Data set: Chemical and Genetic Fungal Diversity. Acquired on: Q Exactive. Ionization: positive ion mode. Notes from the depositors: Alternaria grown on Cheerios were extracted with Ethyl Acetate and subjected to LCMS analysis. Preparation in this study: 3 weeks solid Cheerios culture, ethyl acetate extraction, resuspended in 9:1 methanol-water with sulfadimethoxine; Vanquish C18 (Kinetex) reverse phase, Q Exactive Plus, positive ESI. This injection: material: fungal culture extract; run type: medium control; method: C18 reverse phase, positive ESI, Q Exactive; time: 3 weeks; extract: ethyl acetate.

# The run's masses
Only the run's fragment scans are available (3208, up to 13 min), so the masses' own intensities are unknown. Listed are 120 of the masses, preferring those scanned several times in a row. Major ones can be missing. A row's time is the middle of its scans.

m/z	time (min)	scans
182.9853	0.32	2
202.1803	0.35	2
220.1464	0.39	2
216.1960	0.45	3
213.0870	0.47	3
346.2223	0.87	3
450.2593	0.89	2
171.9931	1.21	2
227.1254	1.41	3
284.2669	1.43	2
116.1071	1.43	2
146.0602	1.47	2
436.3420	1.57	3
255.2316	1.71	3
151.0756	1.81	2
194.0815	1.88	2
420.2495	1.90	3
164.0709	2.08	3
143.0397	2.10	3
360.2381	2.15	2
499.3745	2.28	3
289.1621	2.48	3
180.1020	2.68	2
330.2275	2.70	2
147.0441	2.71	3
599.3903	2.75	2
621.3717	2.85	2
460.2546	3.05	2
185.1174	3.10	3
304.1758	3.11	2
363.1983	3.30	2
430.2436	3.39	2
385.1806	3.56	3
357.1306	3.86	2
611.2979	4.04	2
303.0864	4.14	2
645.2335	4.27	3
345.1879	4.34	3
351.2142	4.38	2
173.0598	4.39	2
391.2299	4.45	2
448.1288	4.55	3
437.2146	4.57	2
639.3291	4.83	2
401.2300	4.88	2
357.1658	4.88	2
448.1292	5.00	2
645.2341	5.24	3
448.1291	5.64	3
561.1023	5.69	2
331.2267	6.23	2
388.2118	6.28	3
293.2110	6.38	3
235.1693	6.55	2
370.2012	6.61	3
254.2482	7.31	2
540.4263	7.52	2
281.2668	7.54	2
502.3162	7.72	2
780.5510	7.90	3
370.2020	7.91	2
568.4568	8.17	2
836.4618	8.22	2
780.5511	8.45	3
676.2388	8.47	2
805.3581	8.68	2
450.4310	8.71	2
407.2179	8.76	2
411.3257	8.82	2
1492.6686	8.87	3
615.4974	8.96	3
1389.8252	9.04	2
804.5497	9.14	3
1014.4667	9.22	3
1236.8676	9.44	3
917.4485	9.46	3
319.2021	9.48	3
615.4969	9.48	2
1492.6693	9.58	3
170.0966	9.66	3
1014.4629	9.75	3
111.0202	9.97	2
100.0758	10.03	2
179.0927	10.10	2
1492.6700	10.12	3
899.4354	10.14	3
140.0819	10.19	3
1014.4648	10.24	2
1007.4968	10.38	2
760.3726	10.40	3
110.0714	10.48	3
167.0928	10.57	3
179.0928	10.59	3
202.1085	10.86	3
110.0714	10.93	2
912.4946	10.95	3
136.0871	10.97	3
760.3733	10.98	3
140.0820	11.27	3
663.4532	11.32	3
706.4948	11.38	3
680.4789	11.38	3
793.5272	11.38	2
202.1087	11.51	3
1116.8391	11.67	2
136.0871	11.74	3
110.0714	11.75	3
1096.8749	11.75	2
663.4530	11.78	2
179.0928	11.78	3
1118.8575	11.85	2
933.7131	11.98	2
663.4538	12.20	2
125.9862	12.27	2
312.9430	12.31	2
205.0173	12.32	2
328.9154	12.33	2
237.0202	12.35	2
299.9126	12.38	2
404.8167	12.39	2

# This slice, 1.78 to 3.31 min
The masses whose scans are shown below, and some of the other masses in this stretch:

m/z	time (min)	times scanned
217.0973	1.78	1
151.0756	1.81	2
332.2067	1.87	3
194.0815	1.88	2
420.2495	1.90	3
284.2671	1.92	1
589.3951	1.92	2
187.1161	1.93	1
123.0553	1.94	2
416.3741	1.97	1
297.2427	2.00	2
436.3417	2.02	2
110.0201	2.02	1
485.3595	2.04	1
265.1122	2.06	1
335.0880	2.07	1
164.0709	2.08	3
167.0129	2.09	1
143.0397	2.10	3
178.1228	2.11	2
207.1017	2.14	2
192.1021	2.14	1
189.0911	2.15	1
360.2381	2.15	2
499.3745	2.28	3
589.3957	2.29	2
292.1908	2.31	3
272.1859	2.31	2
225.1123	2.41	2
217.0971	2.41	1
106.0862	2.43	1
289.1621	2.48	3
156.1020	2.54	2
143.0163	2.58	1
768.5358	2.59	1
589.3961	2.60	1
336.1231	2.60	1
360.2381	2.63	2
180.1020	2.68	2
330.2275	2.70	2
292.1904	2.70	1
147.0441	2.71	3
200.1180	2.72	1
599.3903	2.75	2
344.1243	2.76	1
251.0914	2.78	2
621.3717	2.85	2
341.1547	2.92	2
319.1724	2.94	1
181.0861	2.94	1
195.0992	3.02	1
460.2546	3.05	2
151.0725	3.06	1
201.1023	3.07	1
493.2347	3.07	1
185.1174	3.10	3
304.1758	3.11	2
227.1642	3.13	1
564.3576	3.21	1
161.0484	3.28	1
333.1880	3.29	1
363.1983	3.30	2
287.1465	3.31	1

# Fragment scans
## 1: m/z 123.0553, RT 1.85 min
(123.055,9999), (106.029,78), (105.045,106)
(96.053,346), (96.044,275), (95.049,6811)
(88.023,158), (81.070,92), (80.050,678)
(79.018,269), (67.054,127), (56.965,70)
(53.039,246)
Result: Composition C6H7N2O+; not identified further.

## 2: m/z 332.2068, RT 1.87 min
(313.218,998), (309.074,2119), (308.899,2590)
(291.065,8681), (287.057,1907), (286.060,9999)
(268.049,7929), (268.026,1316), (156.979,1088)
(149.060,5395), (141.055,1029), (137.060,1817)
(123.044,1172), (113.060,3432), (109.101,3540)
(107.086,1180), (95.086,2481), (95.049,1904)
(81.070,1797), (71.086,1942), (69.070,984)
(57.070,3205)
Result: Best ion formula, uncertain: C16H30NO6+. This scan alone may not settle the call.

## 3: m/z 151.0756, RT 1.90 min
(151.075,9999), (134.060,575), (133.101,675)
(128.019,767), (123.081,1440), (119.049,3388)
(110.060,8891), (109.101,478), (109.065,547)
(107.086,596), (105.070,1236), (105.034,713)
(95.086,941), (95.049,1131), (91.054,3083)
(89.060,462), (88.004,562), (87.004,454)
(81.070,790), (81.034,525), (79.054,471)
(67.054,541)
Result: Composition C9H11O2+; not identified further.
Peak assignments: 67.054: C5H7+ (C4H4O2 lost) | 79.054: C6H7+ (C3H4O2 lost) | 81.034: C5H5O+ (C4H6O lost) | 81.070: C6H9+ (C3H2O2 lost) | 91.054: C7H7+ (C2H4O2 lost) | 95.049: C6H7O+ (C3H4O lost) | 95.086: C7H11+ (C2O2 lost) | 105.034: C7H5O+ (C2H6O lost) | 105.070: C8H9+ (CH2O2 lost) | 107.086: C8H11+ (CO2 lost) | 109.065: C7H9O+ (C2H2O lost) | 119.049: C8H7O+ (CH4O lost) | 123.081: C8H11O+ (CO lost) | 151.075: C9H11O2+ precursor
Ranked candidates: 2-Methoxy-4-vinylphenol, C=Cc1ccc(O)c(OC)c1 as [M+H]+ 0.08 | 4-(1-hydroxyethyl)-2-methoxyphenol, COc1cc(C(C)O)ccc1O as [M+H-H2O]+ 0.05 | something else 0.87

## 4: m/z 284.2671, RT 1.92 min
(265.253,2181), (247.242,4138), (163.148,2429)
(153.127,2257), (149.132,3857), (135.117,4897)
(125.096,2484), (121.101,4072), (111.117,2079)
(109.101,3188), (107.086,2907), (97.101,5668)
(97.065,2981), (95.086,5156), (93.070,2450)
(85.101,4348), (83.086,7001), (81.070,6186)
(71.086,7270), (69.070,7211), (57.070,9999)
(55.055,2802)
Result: Fragments with one fitting formula: 83.086 C6H11+, 81.070 C6H9+, 71.086 C5H11+, 69.070 C5H9+, 57.070 C4H9+, 55.055 C4H7+.

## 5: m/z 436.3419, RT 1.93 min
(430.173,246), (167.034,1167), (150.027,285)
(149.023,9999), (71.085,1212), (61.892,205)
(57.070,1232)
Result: C26H46NO4+; most likely C26H42O4 as [M+NH4]+. No structure assigned. Class: Benzene and substituted derivatives.
Peak assignments: 57.070: C4H9+ | 71.085: C5H11+ | 149.023: C8H5O3+ | 167.034: C8H7O4+
Ranked candidates for C26H42O4 [M+NH4]+: Dinonyl phthalate, CCCCCCCCCOC(=O)c1ccccc1C(=O)OCCCCCCCCC 0.11 | Octyl decyl phthalate, CCCCCCCCCCOC(=O)c1ccccc1C(=O)OCCCCCCCC 0.05 | 1-O-heptyl 2-O-undecyl benzene-1,2-dicarboxylate, CCCCCCCCCCCOC(=O)c1ccccc1C(=O)OCCCCCCC 0.04 | bis(2-ethylheptyl) benzene-1,2-dicarboxylate, CCCCCC(CC)COC(=O)c1ccccc1C(=O)OCC(CC)CCCCC 0.03 | something else 0.77

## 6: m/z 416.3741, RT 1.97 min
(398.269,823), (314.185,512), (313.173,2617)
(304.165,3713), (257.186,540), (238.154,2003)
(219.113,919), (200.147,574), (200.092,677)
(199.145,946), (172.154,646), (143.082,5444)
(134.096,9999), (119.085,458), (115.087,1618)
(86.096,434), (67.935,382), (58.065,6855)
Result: Composition C24H50NO4+; not identified further. This scan alone may not settle the call.
Peak assignments: 58.065: C3H8N+ | 86.096: C5H12N+ | 119.085: C9H11+ | 134.096: C9H12N+
Ranked candidates for C24H46O4 [M+NH4]+: Dilauroyl peroxide, CCCCCCCCCCCC(=O)OOC(=O)CCCCCCCCCCC 0.15 | something else 0.85

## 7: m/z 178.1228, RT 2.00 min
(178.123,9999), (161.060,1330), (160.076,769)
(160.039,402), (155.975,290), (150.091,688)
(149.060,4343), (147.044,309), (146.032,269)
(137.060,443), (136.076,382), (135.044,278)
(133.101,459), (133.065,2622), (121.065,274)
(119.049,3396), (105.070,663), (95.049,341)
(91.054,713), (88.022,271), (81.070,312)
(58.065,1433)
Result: Composition C11H16NO+; not identified further.
Peak assignments: 58.065: C3H8N+ | 81.070: C6H9+ (C5H7NO lost) | 91.054: C7H7+ (C4H9NO lost) | 95.049: C6H7O+ (C5H9N lost) | 105.070: C8H9+ (C3H7NO lost) | 119.049: C8H7O+ (C3H9N lost) | 121.065: C8H9O+ (C3H7N lost) | 133.065: C9H9O+ (C2H7N lost) | 133.101: C10H13+ (CH3NO lost) | 136.076: C8H10NO+ (C3H6 lost) | 150.091: C9H12NO+ (C2H4 lost) | 178.123: C11H16NO+ precursor
Ranked candidates for C11H16NO [M]+: (2-formylphenyl)methyl-trimethylazanium, C[N+](C)(C)Cc1ccccc1C=O 0.25 | trimethyl(phenacyl)azanium, C[N+](C)(C)CC(=O)c1ccccc1 0.04 | (3-formylphenyl)methyl-trimethylazanium, C[N+](C)(C)Cc1cccc(C=O)c1 0.03 | something else 0.68

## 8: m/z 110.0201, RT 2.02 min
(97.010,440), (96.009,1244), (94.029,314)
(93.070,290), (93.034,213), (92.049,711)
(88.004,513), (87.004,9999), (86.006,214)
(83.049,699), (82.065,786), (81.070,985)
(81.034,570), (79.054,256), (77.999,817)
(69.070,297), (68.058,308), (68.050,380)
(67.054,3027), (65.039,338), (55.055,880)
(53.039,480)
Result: Unassigned.

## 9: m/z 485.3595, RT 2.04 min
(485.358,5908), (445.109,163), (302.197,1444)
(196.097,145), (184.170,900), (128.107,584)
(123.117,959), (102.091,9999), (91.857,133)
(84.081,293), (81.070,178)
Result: [M+H]+ of C26H48N2O6, probably CC1(C)CC(OC(=O)CCC(=O)OC2CC(C)(C)N(CCO)C(C)(C)C2)CC(C)(C)N1CCO. Class: Piperidines.
Peak assignments: 102.091: C5H12NO+ | 123.117: C9H15+ | 128.107: C7H14NO+ | 184.170: C11H22NO+ (*C1CC(C)(C)N(CCO)C(C)(C)C1) | 302.197: C15H28NO5+ (*OC(=O)CCC(=O)OC1CC(C)(C)N(CCO)C(C)(C)C1) | 485.358: C26H49N2O6+ precursor
Ranked candidates for C26H48N2O6 [M+H]+: CC1(C)CC(OC(=O)CCC(=O)OC2CC(C)(C)N(CCO)C(C)(C)C2)CC(C)(C)N1CCO 0.72 | CCON1C(C)(C)CC(OC(=O)CCC(=O)OC2CC(C)(C)N(OCC)C(C)(C)C2)CC1(C)C 0.04 | something else 0.24

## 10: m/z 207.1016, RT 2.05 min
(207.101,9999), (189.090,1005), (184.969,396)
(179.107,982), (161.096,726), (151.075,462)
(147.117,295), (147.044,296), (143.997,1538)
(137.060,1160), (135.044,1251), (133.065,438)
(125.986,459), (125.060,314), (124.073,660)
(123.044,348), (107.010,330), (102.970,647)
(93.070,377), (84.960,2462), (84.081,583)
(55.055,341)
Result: Neutral losses: H2O to 189.090, CO to 179.107, CH2O2 to 161.096. Fragments with one fitting formula: 147.117 C11H15+, 125.060 C7H9O2+, 123.044 C7H7O2+, 93.070 C7H9+, 84.081 C5H10N+, 55.055 C4H7+. Commonly read as 84.081 (lysine or pipecolate immonium), though other structures fit.

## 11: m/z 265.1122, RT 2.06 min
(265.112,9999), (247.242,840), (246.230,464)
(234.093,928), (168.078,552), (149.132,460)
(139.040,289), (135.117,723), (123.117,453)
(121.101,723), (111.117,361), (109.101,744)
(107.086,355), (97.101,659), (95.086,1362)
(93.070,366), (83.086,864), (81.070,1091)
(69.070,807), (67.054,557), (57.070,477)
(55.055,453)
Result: Tentatively Thiamine, Cc1ncc(C[n+]2csc(CCO)c2C)c(N)n1 or a related isomer (C12H17N4OS, [M]+). This spectrum alone may not be enough to confirm it.
Peak assignments: 55.055: C4H7+ | 57.070: C4H9+ | 67.054: C5H7+ | 69.070: C5H9+ | 81.070: C6H9+ | 83.086: C6H11+ | 93.070: C7H9+ | 95.086: C7H11+ | 97.101: C7H13+ | 107.086: C8H11+ | 109.101: C8H13+ | 111.117: C8H15+ | 121.101: C9H13+ | 123.117: C9H15+ | 135.117: C10H15+ | 234.093: C11H14N4S+• | 265.112: C12H17N4OS+ precursor
Ranked candidates for C12H17N4OS [M]+: Thiamine, Cc1ncc(C[n+]2csc(CCO)c2C)c(N)n1 0.41 | Cc1nc(C[n+]2csc(CCO)c2C)ncc1N 0.05 | something else 0.54

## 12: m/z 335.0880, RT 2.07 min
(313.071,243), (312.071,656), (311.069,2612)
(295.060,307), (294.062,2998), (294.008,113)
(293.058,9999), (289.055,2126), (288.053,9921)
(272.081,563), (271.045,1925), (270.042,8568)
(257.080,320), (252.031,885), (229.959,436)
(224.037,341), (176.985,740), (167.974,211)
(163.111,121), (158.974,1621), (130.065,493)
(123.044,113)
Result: Reads as calcium adduct ion (CaC11H21NO8+).

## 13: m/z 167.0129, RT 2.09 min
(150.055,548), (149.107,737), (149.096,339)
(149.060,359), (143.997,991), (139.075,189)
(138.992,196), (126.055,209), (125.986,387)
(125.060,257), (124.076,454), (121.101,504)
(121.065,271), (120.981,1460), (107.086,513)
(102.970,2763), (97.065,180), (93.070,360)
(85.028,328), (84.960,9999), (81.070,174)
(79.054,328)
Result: Likely inorganic or metal-containing ion.

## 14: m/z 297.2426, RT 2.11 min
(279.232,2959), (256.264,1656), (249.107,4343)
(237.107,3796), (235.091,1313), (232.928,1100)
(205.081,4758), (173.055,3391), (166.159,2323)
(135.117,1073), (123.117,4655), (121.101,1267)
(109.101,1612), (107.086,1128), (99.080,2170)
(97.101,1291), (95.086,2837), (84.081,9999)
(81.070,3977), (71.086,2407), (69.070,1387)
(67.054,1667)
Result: Neutral losses: H2O to 279.232. Fragments with one fitting formula: 135.117 C10H15+, 123.117 C9H15+, 121.101 C9H13+, 109.101 C8H13+, 107.086 C8H11+, 99.080 C6H11O+, 97.101 C7H13+, 95.086 C7H11+, 84.081 C5H10N+, 81.070 C6H9+, 71.086 C5H11+, 69.070 C5H9+, 67.054 C5H7+. Commonly read as 84.081 (lysine or pipecolate immonium), though other structures fit.

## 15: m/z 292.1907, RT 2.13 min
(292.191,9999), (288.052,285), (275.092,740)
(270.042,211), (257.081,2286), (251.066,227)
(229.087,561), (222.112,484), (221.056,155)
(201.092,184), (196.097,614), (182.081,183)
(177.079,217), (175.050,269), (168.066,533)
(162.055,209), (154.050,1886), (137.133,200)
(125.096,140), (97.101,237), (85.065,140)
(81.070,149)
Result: C17H26NO3+; most likely C17H25NO3 as [M+H]+. No structure assigned.

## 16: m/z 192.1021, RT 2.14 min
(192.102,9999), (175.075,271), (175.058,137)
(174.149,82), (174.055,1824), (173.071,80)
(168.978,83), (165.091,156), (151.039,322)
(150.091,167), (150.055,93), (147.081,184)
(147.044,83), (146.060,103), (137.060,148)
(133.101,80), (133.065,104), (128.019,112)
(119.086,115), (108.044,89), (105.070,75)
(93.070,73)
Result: Composition C11H14NO2+; not identified further. This scan alone may not settle the call.

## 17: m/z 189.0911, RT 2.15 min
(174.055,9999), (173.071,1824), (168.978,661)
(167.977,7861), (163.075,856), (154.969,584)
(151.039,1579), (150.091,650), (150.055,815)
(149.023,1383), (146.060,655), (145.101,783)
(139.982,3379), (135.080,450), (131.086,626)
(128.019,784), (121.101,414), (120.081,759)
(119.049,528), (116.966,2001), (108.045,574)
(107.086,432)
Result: Composition C12H13O2+; not identified further. This scan alone may not settle the call. Much of the strong signal is not assigned to this ion.

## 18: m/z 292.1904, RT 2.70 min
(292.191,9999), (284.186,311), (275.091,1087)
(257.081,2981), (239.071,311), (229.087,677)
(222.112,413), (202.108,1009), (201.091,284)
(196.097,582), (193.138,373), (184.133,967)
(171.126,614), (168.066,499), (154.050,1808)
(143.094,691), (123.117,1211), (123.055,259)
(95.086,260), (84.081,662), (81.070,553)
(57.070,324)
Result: Best ion formula, uncertain: C17H26NO3+.
Peak assignments: 57.070: C4H9+ | 81.070: C6H9+ | 84.081: C5H10N+ | 95.086: C7H11+ | 123.117: C9H15+ | 154.050: C7H8NO3+ | 168.066: C8H10NO3+ | 184.133: C10H18NO2+ | 196.097: C10H14NO3+ (C7H12 lost) | 222.112: C12H16NO3+ (C5H10 lost) | 292.191: C17H26NO3+ precursor

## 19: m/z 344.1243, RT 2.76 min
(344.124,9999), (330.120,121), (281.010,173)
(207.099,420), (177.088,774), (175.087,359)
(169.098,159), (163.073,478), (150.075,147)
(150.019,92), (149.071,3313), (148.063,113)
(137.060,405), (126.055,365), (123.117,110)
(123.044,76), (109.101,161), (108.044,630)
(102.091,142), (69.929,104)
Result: Candidate ion formulas, none certain: C17H18N3O5+, score 0.68. Top candidate: [M+H]+ of C17H17N3O5. Under C17H18N3O5+: assigned ions: 175.087 C10H11N2O+, 169.098 C8H13N2O2+, 149.071 C8H9N2O+, 137.060 C8H9O2+, 126.055 C6H8NO2+, 109.101 C8H13+, 108.044 C6H6NO+, 102.091 C5H12NO+.

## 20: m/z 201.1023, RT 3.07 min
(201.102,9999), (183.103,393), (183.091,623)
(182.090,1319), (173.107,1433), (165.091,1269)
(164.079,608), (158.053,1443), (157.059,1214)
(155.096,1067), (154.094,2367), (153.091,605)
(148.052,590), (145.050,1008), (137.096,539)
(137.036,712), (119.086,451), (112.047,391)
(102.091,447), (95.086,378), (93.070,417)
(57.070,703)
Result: Composition C12H13N2O+; not identified further. This scan alone may not settle the call.

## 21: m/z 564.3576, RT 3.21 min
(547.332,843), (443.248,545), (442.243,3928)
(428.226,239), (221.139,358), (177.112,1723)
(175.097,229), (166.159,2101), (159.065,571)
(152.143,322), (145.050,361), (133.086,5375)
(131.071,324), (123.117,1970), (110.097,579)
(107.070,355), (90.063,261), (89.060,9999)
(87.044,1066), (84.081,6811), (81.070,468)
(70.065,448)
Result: Best ion formula, uncertain: C24H54NO13+. Class: Organooxygen compounds.
Peak assignments: 81.070: C6H9+ | 87.044: C4H7O2+ | 89.060: C4H9O2+ | 123.117: C9H15+ | 133.086: C6H13O3+ | 159.065: C7H11O4+ | 166.159: C11H20N+ | 177.112: C8H17O4+ | 547.332: C24H51O13+ (NH3 lost)

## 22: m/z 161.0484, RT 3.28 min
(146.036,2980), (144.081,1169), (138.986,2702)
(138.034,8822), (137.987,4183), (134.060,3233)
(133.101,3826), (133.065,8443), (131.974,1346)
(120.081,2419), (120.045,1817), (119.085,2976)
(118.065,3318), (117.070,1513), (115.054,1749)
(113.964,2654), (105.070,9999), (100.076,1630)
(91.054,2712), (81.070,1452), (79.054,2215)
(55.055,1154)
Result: Fragments with one fitting formula: 115.054 C9H7+, 100.076 C5H10NO+, 91.054 C7H7+, 81.070 C6H9+, 79.054 C6H7+, 55.055 C4H7+. Commonly read as 91.054 (benzyl or tropylium), though other structures fit.

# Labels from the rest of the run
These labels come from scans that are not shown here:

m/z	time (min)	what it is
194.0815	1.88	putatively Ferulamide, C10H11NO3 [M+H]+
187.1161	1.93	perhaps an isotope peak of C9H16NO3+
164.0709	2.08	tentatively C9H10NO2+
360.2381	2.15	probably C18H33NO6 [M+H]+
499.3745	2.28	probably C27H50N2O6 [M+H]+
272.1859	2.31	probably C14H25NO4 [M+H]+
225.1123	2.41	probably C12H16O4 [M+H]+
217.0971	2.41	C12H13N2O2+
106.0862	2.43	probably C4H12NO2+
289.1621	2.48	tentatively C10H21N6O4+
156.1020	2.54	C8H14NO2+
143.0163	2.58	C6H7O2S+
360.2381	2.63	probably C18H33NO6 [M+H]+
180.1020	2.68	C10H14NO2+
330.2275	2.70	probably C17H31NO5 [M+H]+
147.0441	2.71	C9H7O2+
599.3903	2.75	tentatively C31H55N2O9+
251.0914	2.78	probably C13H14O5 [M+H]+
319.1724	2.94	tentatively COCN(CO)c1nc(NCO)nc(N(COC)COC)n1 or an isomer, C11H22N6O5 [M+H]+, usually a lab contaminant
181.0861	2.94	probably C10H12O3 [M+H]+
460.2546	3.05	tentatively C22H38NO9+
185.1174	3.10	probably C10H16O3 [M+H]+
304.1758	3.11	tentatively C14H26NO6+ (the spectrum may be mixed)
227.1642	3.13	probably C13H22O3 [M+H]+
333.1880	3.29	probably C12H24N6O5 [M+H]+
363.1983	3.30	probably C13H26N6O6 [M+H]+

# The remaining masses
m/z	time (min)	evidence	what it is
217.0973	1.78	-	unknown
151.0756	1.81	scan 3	C9H11O2+
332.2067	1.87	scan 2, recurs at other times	tentatively C16H30NO6+ (perhaps background, or a peak's tail)
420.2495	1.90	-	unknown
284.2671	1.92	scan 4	unknown
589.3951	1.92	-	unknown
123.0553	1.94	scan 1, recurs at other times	probably C6H7N2O+ (perhaps background, or a peak's tail)
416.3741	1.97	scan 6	probably C24H50NO4+
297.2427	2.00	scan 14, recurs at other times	unknown (perhaps background, or a peak's tail)
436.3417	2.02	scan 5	probably C26H42O4 [M+NH4]+
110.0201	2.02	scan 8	unknown
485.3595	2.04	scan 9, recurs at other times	likely CC1(C)CC(OC(=O)CCC(=O)OC2CC(C)(C)N(CCO)C(C)(C)C2)CC(C)(C)N1CCO, C26H48N2O6 [M+H]+, usually a lab contaminant (perhaps background, or a peak's tail)
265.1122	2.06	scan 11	tentatively Thiamine or an isomer, C12H17N4OS [M]+
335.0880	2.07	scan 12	probably a calcium adduct ion
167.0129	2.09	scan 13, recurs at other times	probably an inorganic or metal-containing ion (perhaps background, or a peak's tail)
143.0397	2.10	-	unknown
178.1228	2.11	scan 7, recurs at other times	C11H16NO+ (perhaps background, or a peak's tail)
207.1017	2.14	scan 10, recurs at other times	unknown (perhaps background, or a peak's tail)
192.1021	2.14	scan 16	probably C11H14NO2+
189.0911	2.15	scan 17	probably C12H13O2+ (the spectrum may be mixed)
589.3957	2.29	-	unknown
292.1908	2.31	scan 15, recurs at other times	probably C17H25NO3 [M+H]+ (perhaps background, or a peak's tail)
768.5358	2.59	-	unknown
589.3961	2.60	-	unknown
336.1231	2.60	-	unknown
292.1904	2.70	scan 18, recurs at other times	tentatively C17H26NO3+ (perhaps background, or a peak's tail)
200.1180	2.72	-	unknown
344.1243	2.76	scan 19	unknown
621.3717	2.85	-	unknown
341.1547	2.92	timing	probably [M+Na]+ of the molecule that gives 319.1724 (tentatively COCN(CO)c1nc(NCO)nc(N(COC)COC)n1 or an isomer), usually a lab contaminant
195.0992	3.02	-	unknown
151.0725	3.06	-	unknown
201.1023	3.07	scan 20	probably C12H13N2O+
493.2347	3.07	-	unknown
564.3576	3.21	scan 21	tentatively C24H54NO13+
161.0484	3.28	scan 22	unknown
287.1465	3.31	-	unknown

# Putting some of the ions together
- At 2.94 min, 2 masses probably come from one molecule, tentatively COCN(CO)c1nc(NCO)nc(N(COC)COC)n1 or an isomer (C11H22N6O5), usually a lab contaminant: 319.1724 [M+H]+ and 341.1547 [M+Na]+.